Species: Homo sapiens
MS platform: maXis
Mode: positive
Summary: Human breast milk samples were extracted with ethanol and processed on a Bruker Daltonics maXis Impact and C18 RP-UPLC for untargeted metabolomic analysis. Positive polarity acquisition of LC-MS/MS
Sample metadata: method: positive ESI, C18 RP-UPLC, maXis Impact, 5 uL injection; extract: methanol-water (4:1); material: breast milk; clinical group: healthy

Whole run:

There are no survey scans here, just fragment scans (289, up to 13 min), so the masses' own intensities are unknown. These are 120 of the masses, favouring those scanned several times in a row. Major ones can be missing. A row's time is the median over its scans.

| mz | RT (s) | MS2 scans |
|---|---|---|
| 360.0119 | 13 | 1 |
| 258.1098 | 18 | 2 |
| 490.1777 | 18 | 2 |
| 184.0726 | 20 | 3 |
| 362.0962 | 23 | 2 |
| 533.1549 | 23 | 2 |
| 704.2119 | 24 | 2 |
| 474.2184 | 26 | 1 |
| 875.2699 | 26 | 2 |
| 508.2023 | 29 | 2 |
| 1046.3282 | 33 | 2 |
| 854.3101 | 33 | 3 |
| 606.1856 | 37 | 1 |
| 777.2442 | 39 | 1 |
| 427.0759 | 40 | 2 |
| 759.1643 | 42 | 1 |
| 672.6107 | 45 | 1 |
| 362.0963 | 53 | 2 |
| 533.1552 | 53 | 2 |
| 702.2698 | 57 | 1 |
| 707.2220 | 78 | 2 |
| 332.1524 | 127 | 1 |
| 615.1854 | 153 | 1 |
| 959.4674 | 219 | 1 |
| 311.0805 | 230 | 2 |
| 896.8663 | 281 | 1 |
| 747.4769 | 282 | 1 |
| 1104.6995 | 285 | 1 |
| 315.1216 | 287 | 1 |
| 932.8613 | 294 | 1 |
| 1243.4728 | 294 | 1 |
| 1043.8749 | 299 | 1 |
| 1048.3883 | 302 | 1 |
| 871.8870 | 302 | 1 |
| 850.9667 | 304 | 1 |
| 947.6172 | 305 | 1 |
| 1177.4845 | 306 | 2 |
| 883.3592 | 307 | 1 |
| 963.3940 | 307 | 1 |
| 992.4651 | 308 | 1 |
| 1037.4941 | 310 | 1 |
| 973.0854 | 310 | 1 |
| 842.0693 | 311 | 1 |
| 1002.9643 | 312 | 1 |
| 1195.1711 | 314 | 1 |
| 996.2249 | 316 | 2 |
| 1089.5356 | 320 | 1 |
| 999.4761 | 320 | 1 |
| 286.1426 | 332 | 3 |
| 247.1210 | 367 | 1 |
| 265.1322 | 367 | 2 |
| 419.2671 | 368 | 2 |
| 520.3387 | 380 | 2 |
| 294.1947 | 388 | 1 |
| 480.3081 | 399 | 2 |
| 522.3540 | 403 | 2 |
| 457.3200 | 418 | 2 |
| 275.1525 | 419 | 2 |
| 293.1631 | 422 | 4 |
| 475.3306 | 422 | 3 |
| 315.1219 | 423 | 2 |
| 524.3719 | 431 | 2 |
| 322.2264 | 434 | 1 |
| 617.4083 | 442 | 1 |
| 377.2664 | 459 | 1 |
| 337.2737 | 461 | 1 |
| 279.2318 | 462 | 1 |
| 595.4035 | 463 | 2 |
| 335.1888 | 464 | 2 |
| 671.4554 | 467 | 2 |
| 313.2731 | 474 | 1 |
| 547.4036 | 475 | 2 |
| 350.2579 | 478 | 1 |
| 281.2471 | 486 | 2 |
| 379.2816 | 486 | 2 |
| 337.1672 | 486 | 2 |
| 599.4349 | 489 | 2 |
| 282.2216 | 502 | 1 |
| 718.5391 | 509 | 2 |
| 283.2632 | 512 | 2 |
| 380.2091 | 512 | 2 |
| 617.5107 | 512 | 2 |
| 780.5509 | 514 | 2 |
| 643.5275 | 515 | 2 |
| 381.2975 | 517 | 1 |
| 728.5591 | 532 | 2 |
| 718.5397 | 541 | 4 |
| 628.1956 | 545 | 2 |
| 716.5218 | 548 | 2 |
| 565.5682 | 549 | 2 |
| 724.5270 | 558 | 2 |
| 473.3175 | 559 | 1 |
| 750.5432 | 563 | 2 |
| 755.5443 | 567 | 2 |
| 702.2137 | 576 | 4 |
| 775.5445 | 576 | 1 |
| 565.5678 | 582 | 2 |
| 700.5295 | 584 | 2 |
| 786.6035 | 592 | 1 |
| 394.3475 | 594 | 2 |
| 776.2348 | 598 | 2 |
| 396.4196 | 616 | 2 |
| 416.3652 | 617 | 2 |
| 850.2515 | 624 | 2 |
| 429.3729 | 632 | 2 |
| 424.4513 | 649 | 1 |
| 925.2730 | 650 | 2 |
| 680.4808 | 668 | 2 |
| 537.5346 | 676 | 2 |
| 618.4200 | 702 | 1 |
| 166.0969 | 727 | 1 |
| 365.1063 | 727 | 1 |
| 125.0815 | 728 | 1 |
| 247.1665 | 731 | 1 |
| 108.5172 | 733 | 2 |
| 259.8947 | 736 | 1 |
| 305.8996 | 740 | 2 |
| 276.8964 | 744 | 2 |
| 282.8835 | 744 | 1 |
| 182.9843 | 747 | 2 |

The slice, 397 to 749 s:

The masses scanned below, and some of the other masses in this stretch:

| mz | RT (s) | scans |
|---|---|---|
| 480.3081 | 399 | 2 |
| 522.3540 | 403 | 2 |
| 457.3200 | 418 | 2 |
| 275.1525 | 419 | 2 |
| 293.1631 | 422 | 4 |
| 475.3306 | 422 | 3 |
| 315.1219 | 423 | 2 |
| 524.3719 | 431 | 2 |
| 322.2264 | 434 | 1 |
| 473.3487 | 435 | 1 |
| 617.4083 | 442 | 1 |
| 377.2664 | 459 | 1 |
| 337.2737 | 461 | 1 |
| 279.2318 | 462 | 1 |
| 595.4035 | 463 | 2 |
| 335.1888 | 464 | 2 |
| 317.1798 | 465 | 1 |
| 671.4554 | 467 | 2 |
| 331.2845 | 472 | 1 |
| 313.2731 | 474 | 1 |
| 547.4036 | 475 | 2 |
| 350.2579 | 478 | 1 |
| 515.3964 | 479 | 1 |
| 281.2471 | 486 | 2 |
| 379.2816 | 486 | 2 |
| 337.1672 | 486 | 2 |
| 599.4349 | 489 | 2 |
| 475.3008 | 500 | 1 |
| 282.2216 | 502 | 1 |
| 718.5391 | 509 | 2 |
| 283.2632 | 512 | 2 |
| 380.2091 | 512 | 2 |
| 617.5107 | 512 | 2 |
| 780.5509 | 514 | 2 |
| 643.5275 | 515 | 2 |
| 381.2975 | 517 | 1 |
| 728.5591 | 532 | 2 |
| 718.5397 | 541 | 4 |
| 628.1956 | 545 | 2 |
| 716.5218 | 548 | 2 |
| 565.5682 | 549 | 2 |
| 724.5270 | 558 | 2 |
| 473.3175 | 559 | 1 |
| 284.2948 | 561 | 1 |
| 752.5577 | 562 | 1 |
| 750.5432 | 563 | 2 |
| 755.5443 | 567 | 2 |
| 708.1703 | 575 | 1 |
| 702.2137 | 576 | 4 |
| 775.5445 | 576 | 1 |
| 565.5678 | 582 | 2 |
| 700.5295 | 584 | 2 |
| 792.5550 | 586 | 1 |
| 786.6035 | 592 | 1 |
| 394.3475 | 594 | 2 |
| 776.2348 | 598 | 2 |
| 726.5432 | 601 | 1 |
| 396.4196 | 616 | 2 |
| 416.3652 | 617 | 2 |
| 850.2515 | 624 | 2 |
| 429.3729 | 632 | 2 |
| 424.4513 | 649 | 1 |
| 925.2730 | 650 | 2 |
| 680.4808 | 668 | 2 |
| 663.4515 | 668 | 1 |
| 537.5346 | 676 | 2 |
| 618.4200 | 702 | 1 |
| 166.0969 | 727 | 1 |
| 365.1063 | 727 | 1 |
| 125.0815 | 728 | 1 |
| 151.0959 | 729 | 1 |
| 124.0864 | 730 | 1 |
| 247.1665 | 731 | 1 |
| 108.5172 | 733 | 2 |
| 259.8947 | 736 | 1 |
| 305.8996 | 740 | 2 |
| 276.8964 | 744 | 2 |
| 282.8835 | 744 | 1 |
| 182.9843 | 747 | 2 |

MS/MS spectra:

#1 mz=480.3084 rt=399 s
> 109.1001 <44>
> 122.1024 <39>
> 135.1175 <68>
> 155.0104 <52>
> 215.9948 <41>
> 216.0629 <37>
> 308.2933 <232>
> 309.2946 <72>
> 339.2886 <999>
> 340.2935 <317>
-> lysophosphatidylethanolamine; LPE 18:1; C23H46NO7P; [M+H]+.
Peak assignments:
- 109.1001 = C8H13+
- 155.0104 = C3H8O5P+
- 308.2933 = C20H38NO+
- 339.2886 = C21H39O3+

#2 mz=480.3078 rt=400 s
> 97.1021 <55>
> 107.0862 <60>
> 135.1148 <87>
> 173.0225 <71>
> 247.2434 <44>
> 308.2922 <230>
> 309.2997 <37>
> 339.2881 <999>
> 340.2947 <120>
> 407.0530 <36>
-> [M+H]+ of LPE 18:1, C23H46NO7P (rule-based lipid annotation).
Peak assignments:
- 107.0862 = C8H11+
- 339.2881 = C21H39O3+

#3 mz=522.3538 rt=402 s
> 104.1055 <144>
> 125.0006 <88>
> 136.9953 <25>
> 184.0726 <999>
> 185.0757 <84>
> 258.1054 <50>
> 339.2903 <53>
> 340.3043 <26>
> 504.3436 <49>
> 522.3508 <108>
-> LPC 18:1, C26H52NO7P, [M+H]+; lysophosphatidylcholine by its class-specific fragments.
Peak assignments:
- 184.0726 = C5H15NO4P+
- 504.3436 = C26H51NO6P+ loss of H2O
- 522.3508 = C26H53NO7P+ (precursor)

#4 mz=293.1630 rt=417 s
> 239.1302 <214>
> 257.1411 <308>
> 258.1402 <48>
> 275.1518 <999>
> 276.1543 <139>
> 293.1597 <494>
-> Losses from the precursor: H2O to 275.1518, 2 H2O to 257.1411, 3 H2O to 239.1302.

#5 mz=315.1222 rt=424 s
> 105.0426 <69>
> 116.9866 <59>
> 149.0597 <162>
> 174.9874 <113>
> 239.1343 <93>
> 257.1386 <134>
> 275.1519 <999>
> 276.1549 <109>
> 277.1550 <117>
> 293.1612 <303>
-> Best ion formula, uncertain: C18H19O5+. This scan alone may not settle the call. Some main peaks are unassigned, so the spectrum may be mixed.

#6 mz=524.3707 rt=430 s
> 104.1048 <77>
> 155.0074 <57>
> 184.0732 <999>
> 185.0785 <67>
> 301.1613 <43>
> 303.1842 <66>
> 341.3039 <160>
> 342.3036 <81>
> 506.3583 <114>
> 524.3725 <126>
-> The ion is C26H55NO7P+. Estimated probability 1.00. Likely class: Glycerophospholipids.
Peak assignments:
- 184.0732 = C5H15NO4P+
- 341.3039 = C21H41O3+
- 506.3583 = C26H53NO6P+ loss of H2O
- 524.3725 = C26H55NO7P+ (precursor)

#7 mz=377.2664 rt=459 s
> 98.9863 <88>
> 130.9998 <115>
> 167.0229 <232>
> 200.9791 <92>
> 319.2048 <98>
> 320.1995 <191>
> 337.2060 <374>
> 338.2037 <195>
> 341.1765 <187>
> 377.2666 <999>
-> Best ion formula, uncertain: C21H38NaO4+. Another ion of the same compound would help confirm this. Some main peaks are unassigned, so the spectrum may be mixed.

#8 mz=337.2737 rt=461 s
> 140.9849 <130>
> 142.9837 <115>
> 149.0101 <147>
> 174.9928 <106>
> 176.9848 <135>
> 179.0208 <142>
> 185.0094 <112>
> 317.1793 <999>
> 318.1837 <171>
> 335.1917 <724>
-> Best ion formula, uncertain: C21H37O3+. This scan alone may not settle the call. Some main peaks are unassigned, so the spectrum may be mixed.

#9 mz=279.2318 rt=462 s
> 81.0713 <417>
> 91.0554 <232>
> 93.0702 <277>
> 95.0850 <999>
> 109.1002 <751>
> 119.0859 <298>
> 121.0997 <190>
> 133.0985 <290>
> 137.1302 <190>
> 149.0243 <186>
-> The ion is C18H31O2+. This scan alone may not settle the call. Estimated probability 0.97.
Peak assignments:
- 93.0702 = C7H9+
- 95.0850 = C7H11+
- 109.1002 = C8H13+
- 119.0859 = C9H11+

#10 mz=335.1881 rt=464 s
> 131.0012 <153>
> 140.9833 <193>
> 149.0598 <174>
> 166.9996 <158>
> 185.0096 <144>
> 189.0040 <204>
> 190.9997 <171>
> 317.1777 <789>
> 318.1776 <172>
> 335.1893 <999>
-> Losses from the precursor: H2O to 317.1777. Tentative formulas, best first: C19H28ClN2O+ 0.11.

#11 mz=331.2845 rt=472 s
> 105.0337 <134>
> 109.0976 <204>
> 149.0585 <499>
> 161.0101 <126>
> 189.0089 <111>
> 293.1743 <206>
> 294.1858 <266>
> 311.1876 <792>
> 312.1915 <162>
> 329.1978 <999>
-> The ion is C19H39O4+. This scan alone may not settle the call. Some main peaks are unassigned, so the spectrum may be mixed.

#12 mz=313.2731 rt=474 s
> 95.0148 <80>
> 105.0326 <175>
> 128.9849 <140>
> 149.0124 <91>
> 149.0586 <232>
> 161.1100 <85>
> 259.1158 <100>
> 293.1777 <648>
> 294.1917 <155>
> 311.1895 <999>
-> The ion is C19H37O3+. Another ion of the same compound would help confirm this. Some main peaks are unassigned, so the spectrum may be mixed.

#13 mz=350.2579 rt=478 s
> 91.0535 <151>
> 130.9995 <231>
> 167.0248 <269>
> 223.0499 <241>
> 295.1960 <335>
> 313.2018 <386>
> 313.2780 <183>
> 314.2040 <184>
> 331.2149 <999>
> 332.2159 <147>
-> Fragments with one fitting formula: 91.0535 C7H7+. Often a marker: 91.0535 (benzyl or tropylium); isomers are possible.

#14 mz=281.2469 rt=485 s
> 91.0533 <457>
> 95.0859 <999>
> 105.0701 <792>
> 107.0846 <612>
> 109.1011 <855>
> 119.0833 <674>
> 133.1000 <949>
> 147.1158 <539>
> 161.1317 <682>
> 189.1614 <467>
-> The ion is C18H33O2+. Estimated probability 1.00. Likely class: Fatty Acyls.
Peak assignments:
- 91.0533 = C7H7+
- 95.0859 = C7H11+
- 105.0701 = C8H9+
- 107.0846 = C8H11+
- 109.1011 = C8H13+
- 133.1000 = C10H13+
- 147.1158 = C11H15+

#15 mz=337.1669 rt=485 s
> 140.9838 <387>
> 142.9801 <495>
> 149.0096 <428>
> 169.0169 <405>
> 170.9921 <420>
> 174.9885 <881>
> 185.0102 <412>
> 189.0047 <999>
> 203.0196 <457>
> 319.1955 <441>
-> Reads as metal adduct ion. This scan alone may not settle the call. Estimated probability 0.69.

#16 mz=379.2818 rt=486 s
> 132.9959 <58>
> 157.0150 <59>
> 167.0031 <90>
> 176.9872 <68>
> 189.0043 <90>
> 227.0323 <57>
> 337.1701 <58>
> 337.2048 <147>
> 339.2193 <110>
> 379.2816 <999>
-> The ion is C21H40NaO4+. Another ion of the same compound would help confirm this.

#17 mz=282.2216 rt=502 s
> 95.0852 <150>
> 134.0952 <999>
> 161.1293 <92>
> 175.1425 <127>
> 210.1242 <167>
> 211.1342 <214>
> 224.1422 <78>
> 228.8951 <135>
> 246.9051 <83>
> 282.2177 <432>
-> C20H28N+; most likely C20H27N as [M+H]+. No structure assigned. Estimated probability 0.82.
Structure candidates for C20H27N [M+H]+, most likely first:
- N-phenyl-4-(2,4,4-trimethylpentan-2-yl)aniline, CC(C)(C)CC(C)(C)c1ccc(Nc2ccccc2)cc1, p=29%
- DBDPA, CC(C)(C)c1ccc(Nc2ccc(C(C)(C)C)cc2)cc1, p=24%
- other, p=47%
Peak assignments:
- 95.0852 = C7H11+
- 134.0952 = C9H12N+
- 211.1342 = C15H17N+•
- 224.1422 = C16H18N+ loss of C4H10
- 282.2177 = C20H28N+ (precursor)

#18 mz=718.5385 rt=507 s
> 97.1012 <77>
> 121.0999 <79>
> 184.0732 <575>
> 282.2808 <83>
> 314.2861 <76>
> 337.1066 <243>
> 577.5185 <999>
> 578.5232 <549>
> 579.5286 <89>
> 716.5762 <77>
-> The ion is C39H77NO8P+. Estimated probability 1.00. Likely class: Glycerophospholipids.
Peak assignments:
- 97.1012 = C7H13+
- 121.0999 = C9H13+
- 184.0732 = C5H15NO4P+
- 577.5185 = C37H69O4+
- 578.5232 = C33H73NO4P+

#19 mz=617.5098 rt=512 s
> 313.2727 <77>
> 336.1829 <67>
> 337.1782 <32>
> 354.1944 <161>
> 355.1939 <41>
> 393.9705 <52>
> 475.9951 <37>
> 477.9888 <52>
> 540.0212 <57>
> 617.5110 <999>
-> The ion is C37H70NaO5+. This scan alone may not settle the call.

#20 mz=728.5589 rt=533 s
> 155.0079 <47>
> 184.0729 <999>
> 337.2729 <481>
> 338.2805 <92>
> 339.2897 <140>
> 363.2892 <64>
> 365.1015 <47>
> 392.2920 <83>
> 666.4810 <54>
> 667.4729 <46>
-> The ion is C41H79NO7P+. Estimated probability 0.94. Likely class: Glycerophospholipids.
Peak assignments:
- 184.0729 = C5H15NO4P+
- 337.2729 = C21H37O3+
- 338.2805 = C17H41NO3P+
- 339.2897 = C21H39O3+
- 363.2892 = C23H39O3+
- 666.4810 = C38H69NO6P+

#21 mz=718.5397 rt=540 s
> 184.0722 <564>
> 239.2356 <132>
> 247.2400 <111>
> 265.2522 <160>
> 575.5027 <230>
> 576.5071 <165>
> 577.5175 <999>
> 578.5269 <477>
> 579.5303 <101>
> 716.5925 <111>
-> The ion is C39H77NO8P+. Estimated probability 0.99. Likely class: Glycerophospholipids.
Peak assignments:
- 184.0722 = C5H15NO4P+
- 239.2356 = C16H31O+
- 247.2400 = C18H31+
- 265.2522 = C18H33O+
- 575.5027 = C37H67O4+
- 576.5071 = C33H71NO4P+
- 577.5175 = C37H69O4+
- 578.5269 = C33H73NO4P+

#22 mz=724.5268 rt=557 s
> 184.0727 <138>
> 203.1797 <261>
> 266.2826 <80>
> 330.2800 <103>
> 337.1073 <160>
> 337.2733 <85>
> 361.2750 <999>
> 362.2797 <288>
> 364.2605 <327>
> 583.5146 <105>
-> The ion is C41H75NO7P+. Estimated probability 1.00. Likely class: Glycerophospholipids.
Peak assignments:
- 184.0727 = C5H15NO4P+
- 203.1797 = C15H23+
- 266.2826 = C18H36N+
- 337.2733 = C21H37O3+

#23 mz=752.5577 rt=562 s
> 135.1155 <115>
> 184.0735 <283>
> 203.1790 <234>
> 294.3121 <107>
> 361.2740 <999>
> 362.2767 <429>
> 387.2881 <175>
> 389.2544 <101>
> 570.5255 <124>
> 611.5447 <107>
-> The ion is C43H79NO7P+. Estimated probability 0.99. Likely class: Glycerophospholipids.
Peak assignments:
- 135.1155 = C10H15+
- 184.0735 = C5H15NO4P+
- 203.1790 = C15H23+
- 361.2740 = C23H37O3+
- 387.2881 = C25H39O3+
- 389.2544 = C23H35NO4+•
- 570.5255 = C38H68NO2+

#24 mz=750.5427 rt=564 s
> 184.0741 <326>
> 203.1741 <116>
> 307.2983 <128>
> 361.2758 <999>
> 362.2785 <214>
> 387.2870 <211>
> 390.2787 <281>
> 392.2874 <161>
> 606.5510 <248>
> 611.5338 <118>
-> The ion is C43H77NO7P+. Estimated probability 1.00. Likely class: Glycerophospholipids.
Peak assignments:
- 307.2983 = C21H39O+
- 361.2758 = C26H35N+•
- 387.2870 = C25H39O3+
- 390.2787 = C27H36NO+

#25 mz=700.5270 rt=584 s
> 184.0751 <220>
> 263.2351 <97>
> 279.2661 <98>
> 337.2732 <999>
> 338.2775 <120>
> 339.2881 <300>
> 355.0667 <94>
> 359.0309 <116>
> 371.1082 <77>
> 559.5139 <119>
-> The ion is C39H75NO7P+. Estimated probability 0.99. Likely class: Glycerophospholipids.
Peak assignments:
- 184.0751 = C12H10NO+
- 263.2351 = C18H31O+
- 279.2661 = C19H35O+
- 337.2732 = C21H37O3+
- 339.2881 = C21H39O3+

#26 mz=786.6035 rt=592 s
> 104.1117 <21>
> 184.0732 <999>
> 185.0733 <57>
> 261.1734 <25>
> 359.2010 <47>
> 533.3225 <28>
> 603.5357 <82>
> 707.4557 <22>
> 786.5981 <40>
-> PC 36:2, C44H84NO8P, [M+H]+; phosphatidylcholine by its class-specific fragments. Only the total of carbons and double bonds is known.
Peak assignments:
- 184.0732 = C5H15NO4P+
- 359.2010 = C25H27O2+
- 786.5981 = C44H85NO8P+ (precursor)

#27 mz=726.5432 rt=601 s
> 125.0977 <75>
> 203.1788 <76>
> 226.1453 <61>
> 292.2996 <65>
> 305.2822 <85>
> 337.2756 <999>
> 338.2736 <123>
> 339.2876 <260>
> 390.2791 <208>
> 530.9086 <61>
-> C41H77NO7P+; most likely C41H76NO7P as [M+H]+. No structure assigned. Estimated probability 1.00. Likely class: Glycerophospholipids.
Peak assignments:
- 203.1788 = C15H23+
- 292.2996 = C20H38N+
- 305.2822 = C21H37O+
- 337.2756 = C24H35N+•
- 339.2876 = C21H39O3+
- 390.2791 = C27H36NO+

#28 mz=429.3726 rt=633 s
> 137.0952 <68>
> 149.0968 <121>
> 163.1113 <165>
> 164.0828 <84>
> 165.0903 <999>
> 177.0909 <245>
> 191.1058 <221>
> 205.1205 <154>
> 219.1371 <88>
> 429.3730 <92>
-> The ion is C29H49O2+. Estimated probability 0.98. Likely class: Prenol lipids.
Structure candidates for C29H48O2 [M+H]+, most likely first:
- Cc1c(C)c2c(c(C)c1O)CCC(C)(C=CCC(C)CCCC(C)CCCC(C)C)O2, p=26%
- other, p=74%
Peak assignments:
- 137.0952 = C9H13O+
- 163.1113 = C11H15O+
- 165.0903 = C10H13O2+
- 177.0909 = C11H13O2+
- 191.1058 = C12H15O2+
- 219.1371 = C14H19O2+
- 429.3730 = C29H49O2+ (precursor)

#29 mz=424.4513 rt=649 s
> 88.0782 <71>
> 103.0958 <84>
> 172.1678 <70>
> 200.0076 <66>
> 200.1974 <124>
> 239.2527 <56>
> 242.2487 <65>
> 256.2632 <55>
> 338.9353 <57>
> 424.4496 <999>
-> The ion is C28H58NO+. This scan alone may not settle the call.

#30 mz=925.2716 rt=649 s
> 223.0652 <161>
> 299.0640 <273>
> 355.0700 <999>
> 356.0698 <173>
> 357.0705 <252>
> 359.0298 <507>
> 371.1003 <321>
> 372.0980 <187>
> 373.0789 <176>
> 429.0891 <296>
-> Reads as siloxane background ion. Estimated probability 0.95.

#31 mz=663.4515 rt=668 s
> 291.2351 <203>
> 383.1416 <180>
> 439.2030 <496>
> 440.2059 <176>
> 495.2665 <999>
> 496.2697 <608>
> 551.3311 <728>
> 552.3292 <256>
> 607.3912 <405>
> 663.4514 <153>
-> Level 2: Tris(2,4-di-tert-butylphenyl)phosphate | C42H63O4P | [M+H]+ | CC(C)(C)c1ccc(OP(=O)(Oc2ccc(C(C)(C)C)cc2C(C)(C)C)Oc2ccc(C(C)(C)C)cc2C(C)(C)C)c(C(C)(C)C)c1. (Organic phosphoric acids and derivatives).
Peak assignments:
- 383.1416 = C22H24O4P+
- 439.2030 = C26H32O4P+
- 495.2665 = C30H40O4P+
- 496.2697 = C30H41O4P+•
- 607.3912 = C38H56O4P+ loss of C4H8
- 663.4514 = C42H64O4P+ (precursor)

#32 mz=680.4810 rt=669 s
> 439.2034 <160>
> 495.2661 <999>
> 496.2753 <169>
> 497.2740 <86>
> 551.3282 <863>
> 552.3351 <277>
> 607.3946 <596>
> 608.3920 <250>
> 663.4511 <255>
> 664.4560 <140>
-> Likely Tris(2,4-di-tert-butylphenyl)phosphate, CC(C)(C)c1ccc(OP(=O)(Oc2ccc(C(C)(C)C)cc2C(C)(C)C)Oc2ccc(C(C)(C)C)cc2C(C)(C)C)c(C(C)(C)C)c1 (C42H63O4P, [M+NH4]+). Estimated probability 0.80. Likely class: Organic phosphoric acids and derivatives.
Structure candidates for C42H63O4P [M+NH4]+, most likely first:
- Tris(2,4-di-tert-butylphenyl)phosphate, CC(C)(C)c1ccc(OP(=O)(Oc2ccc(C(C)(C)C)cc2C(C)(C)C)Oc2ccc(C(C)(C)C)cc2C(C)(C)C)c(C(C)(C)C)c1, p=80%
- other, p=20%
Peak assignments:
- 439.2034 = C26H32O4P+
- 495.2661 = C30H40O4P+
- 551.3282 = C34H48O4P+
- 552.3351 = C34H49O4P+•
- 663.4511 = C42H64O4P+ loss of NH3
- 664.4560 = C42H65O4P+•

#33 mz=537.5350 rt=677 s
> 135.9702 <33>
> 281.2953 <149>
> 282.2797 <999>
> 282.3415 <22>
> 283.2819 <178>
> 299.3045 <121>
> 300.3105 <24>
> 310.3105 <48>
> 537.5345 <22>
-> Tentatively N-[2-(hexadecanoylamino)ethyl]hexadecanamide, CCCCCCCCCCCCCCCC(=O)NCCNC(=O)CCCCCCCCCCCCCCC or a related isomer (C34H68N2O2, [M+H]+). Estimated probability 0.68. Likely class: Fatty Acyls.
Peak assignments:
- 281.2953 = C18H37N2+
- 282.2797 = C18H36NO+
- 299.3045 = C18H39N2O+
- 310.3105 = C20H40NO+
- 537.5345 = C34H69N2O2+ (precursor)

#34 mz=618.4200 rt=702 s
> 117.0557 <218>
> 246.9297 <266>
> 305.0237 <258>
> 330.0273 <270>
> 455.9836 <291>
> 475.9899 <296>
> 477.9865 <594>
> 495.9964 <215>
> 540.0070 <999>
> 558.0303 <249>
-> Best ion formula, uncertain: C32H60NO10+. This spectrum alone may not be enough to confirm it. Some main peaks are unassigned, so the spectrum may be mixed.

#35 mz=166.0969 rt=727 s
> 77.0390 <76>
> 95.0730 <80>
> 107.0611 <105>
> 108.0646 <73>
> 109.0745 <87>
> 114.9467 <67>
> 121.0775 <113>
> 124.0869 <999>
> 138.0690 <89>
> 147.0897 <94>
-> C8H12N3O+; most likely C8H11N3O as [M+H]+. No structure assigned. This scan alone may not settle the call. Estimated probability 0.87.
Structure candidates for C8H11N3O [M+H]+, most likely first:
- N-(4,6-dimethylpyrimidin-2-yl)acetamide, CC(=O)Nc1nc(C)cc(C)n1, p=15%
- other, p=85%
Peak assignments:
- 77.0390 = C6H5+ loss of C2H7N3O
- 124.0869 = C6H10N3+ loss of C2H2O

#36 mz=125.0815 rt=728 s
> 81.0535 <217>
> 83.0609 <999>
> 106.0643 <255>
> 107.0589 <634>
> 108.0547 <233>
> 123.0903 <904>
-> Losses from the precursor: NH3 to 108.0547. Fragments with one fitting formula: 108.0547 C5H6N3+, 83.0609 C4H7N2+.

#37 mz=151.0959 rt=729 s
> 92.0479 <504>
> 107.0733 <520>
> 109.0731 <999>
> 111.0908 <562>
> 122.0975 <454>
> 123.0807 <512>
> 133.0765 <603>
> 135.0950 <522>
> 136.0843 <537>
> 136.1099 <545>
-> Best ion formula, uncertain: C6H15O4+. This scan alone may not settle the call. Some main peaks are unassigned, so the spectrum may be mixed.

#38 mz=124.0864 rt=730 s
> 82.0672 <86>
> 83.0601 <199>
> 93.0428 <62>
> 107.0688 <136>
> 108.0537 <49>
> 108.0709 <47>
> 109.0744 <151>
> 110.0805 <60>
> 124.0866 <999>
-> Best ion formula, uncertain: C6H10N3+.

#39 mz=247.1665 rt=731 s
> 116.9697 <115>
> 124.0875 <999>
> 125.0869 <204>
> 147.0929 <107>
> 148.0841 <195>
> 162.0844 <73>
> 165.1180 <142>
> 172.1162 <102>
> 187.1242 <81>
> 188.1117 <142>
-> The ion is C12H19N6+. This scan alone may not settle the call.

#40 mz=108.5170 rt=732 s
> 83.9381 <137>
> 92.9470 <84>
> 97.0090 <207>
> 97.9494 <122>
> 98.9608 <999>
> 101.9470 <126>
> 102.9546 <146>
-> Reads as inorganic or metal-containing ion. Estimated probability 0.80.

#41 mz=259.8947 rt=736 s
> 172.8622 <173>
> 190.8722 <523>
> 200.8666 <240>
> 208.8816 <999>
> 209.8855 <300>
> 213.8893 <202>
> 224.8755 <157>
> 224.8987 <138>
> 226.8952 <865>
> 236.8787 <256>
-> Reads as inorganic or metal-containing ion. Estimated probability 0.80.

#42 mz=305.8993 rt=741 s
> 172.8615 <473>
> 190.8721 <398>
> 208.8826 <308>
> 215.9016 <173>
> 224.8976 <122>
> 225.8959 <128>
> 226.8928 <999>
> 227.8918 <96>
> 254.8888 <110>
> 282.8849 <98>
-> Reads as inorganic or metal-containing ion. Estimated probability 0.80.

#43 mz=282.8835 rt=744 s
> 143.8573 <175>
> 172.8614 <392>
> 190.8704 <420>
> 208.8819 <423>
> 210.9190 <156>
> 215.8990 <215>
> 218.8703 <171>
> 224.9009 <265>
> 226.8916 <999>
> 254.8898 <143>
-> Reads as inorganic or metal-containing ion. Estimated probability 0.80.

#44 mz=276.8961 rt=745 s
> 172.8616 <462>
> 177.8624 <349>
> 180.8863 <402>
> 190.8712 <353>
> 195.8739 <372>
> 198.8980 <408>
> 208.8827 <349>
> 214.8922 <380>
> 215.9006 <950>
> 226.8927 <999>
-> Reads as inorganic or metal-containing ion. Estimated probability 0.80.

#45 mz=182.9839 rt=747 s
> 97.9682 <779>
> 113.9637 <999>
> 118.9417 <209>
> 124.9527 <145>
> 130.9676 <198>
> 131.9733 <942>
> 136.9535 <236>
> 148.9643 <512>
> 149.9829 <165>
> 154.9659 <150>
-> Reads as inorganic or metal-containing ion. Estimated probability 0.80.

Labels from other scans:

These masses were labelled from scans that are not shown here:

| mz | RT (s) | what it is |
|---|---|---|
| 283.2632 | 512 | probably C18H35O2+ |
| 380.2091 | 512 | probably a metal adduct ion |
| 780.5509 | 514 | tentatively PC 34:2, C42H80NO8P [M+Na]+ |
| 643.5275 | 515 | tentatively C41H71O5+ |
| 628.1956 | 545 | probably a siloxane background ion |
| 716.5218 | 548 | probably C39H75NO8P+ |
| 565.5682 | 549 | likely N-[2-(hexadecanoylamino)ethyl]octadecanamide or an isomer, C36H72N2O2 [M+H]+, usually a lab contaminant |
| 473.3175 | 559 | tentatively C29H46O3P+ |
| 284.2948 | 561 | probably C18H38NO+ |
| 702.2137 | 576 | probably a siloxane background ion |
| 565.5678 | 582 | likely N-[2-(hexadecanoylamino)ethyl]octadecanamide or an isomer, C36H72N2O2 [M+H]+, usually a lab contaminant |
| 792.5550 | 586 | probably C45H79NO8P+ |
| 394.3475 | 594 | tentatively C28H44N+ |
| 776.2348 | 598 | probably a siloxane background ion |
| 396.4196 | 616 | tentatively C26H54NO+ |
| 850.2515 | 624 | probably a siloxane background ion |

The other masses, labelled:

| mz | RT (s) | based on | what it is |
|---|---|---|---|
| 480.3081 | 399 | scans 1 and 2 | LPE 18:1, C23H46NO7P [M+H]+ |
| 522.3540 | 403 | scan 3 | LPC 18:1, C26H52NO7P [M+H]+ |
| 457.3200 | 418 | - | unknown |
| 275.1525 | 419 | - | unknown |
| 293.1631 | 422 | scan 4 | unknown |
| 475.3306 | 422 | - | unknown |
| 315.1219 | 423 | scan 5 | tentatively C18H19O5+ (the spectrum may be mixed) |
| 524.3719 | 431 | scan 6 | C26H55NO7P+ |
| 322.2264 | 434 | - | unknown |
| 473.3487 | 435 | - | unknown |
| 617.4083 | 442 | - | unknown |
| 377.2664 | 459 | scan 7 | tentatively C21H38NaO4+ (the spectrum may be mixed) |
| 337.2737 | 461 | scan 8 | tentatively C21H37O3+ (the spectrum may be mixed) |
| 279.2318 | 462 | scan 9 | probably C18H31O2+ |
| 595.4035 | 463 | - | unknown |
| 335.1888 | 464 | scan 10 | unknown |
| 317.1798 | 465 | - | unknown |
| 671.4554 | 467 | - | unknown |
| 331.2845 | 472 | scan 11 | probably C19H39O4+ (the spectrum may be mixed) |
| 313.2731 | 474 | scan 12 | probably C19H37O3+ (the spectrum may be mixed) |
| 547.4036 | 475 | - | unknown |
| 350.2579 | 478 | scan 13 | unknown |
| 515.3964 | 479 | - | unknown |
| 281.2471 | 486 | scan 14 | C18H33O2+ |
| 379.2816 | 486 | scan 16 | probably C21H40NaO4+ |
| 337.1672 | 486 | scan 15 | probably a metal adduct ion |
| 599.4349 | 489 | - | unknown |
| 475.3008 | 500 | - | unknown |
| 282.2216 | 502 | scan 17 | probably C20H27N [M+H]+ |
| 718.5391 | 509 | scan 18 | C39H77NO8P+ |
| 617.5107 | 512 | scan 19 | probably C37H70NaO5+ |
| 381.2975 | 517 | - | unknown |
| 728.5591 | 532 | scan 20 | C41H79NO7P+ |
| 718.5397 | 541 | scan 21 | C39H77NO8P+ |
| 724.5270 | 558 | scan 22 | C41H75NO7P+ |
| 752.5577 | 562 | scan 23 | C43H79NO7P+ |
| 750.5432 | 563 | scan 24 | C43H77NO7P+ |
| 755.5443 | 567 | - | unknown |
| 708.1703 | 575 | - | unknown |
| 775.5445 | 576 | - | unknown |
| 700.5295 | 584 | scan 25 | C39H75NO7P+ |
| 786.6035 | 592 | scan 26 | PC 36:2, C44H84NO8P [M+H]+ |
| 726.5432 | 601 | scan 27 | probably C41H76NO7P [M+H]+ |
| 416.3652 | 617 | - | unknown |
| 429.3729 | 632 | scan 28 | C29H49O2+ |
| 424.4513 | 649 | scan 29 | probably C28H58NO+ |
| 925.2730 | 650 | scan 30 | probably a siloxane background ion |
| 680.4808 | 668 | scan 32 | likely Tris(2,4-di-tert-butylphenyl)phosphate, C42H63O4P [M+NH4]+, usually a lab contaminant |
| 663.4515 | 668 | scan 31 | putatively Tris(2,4-di-tert-butylphenyl)phosphate, C42H63O4P [M+H]+, usually a lab contaminant |
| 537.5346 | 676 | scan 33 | tentatively N-[2-(hexadecanoylamino)ethyl]hexadecanamide or an isomer, C34H68N2O2 [M+H]+, usually a lab contaminant |
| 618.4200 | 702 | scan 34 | tentatively C32H60NO10+ (the spectrum may be mixed) |
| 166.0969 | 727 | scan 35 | probably C8H11N3O [M+H]+ |
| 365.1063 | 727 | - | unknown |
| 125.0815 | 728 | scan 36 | unknown |
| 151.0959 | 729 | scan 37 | tentatively C6H15O4+ (the spectrum may be mixed) |
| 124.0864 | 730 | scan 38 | tentatively C6H10N3+ |
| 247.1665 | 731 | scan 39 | probably C12H19N6+ |
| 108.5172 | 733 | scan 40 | probably an inorganic or metal-containing ion |
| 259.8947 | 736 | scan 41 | probably an inorganic or metal-containing ion |
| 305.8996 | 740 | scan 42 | probably an inorganic or metal-containing ion |
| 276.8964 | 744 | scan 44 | probably an inorganic or metal-containing ion |
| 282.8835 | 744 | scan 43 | probably an inorganic or metal-containing ion |
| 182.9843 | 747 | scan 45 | probably an inorganic or metal-containing ion |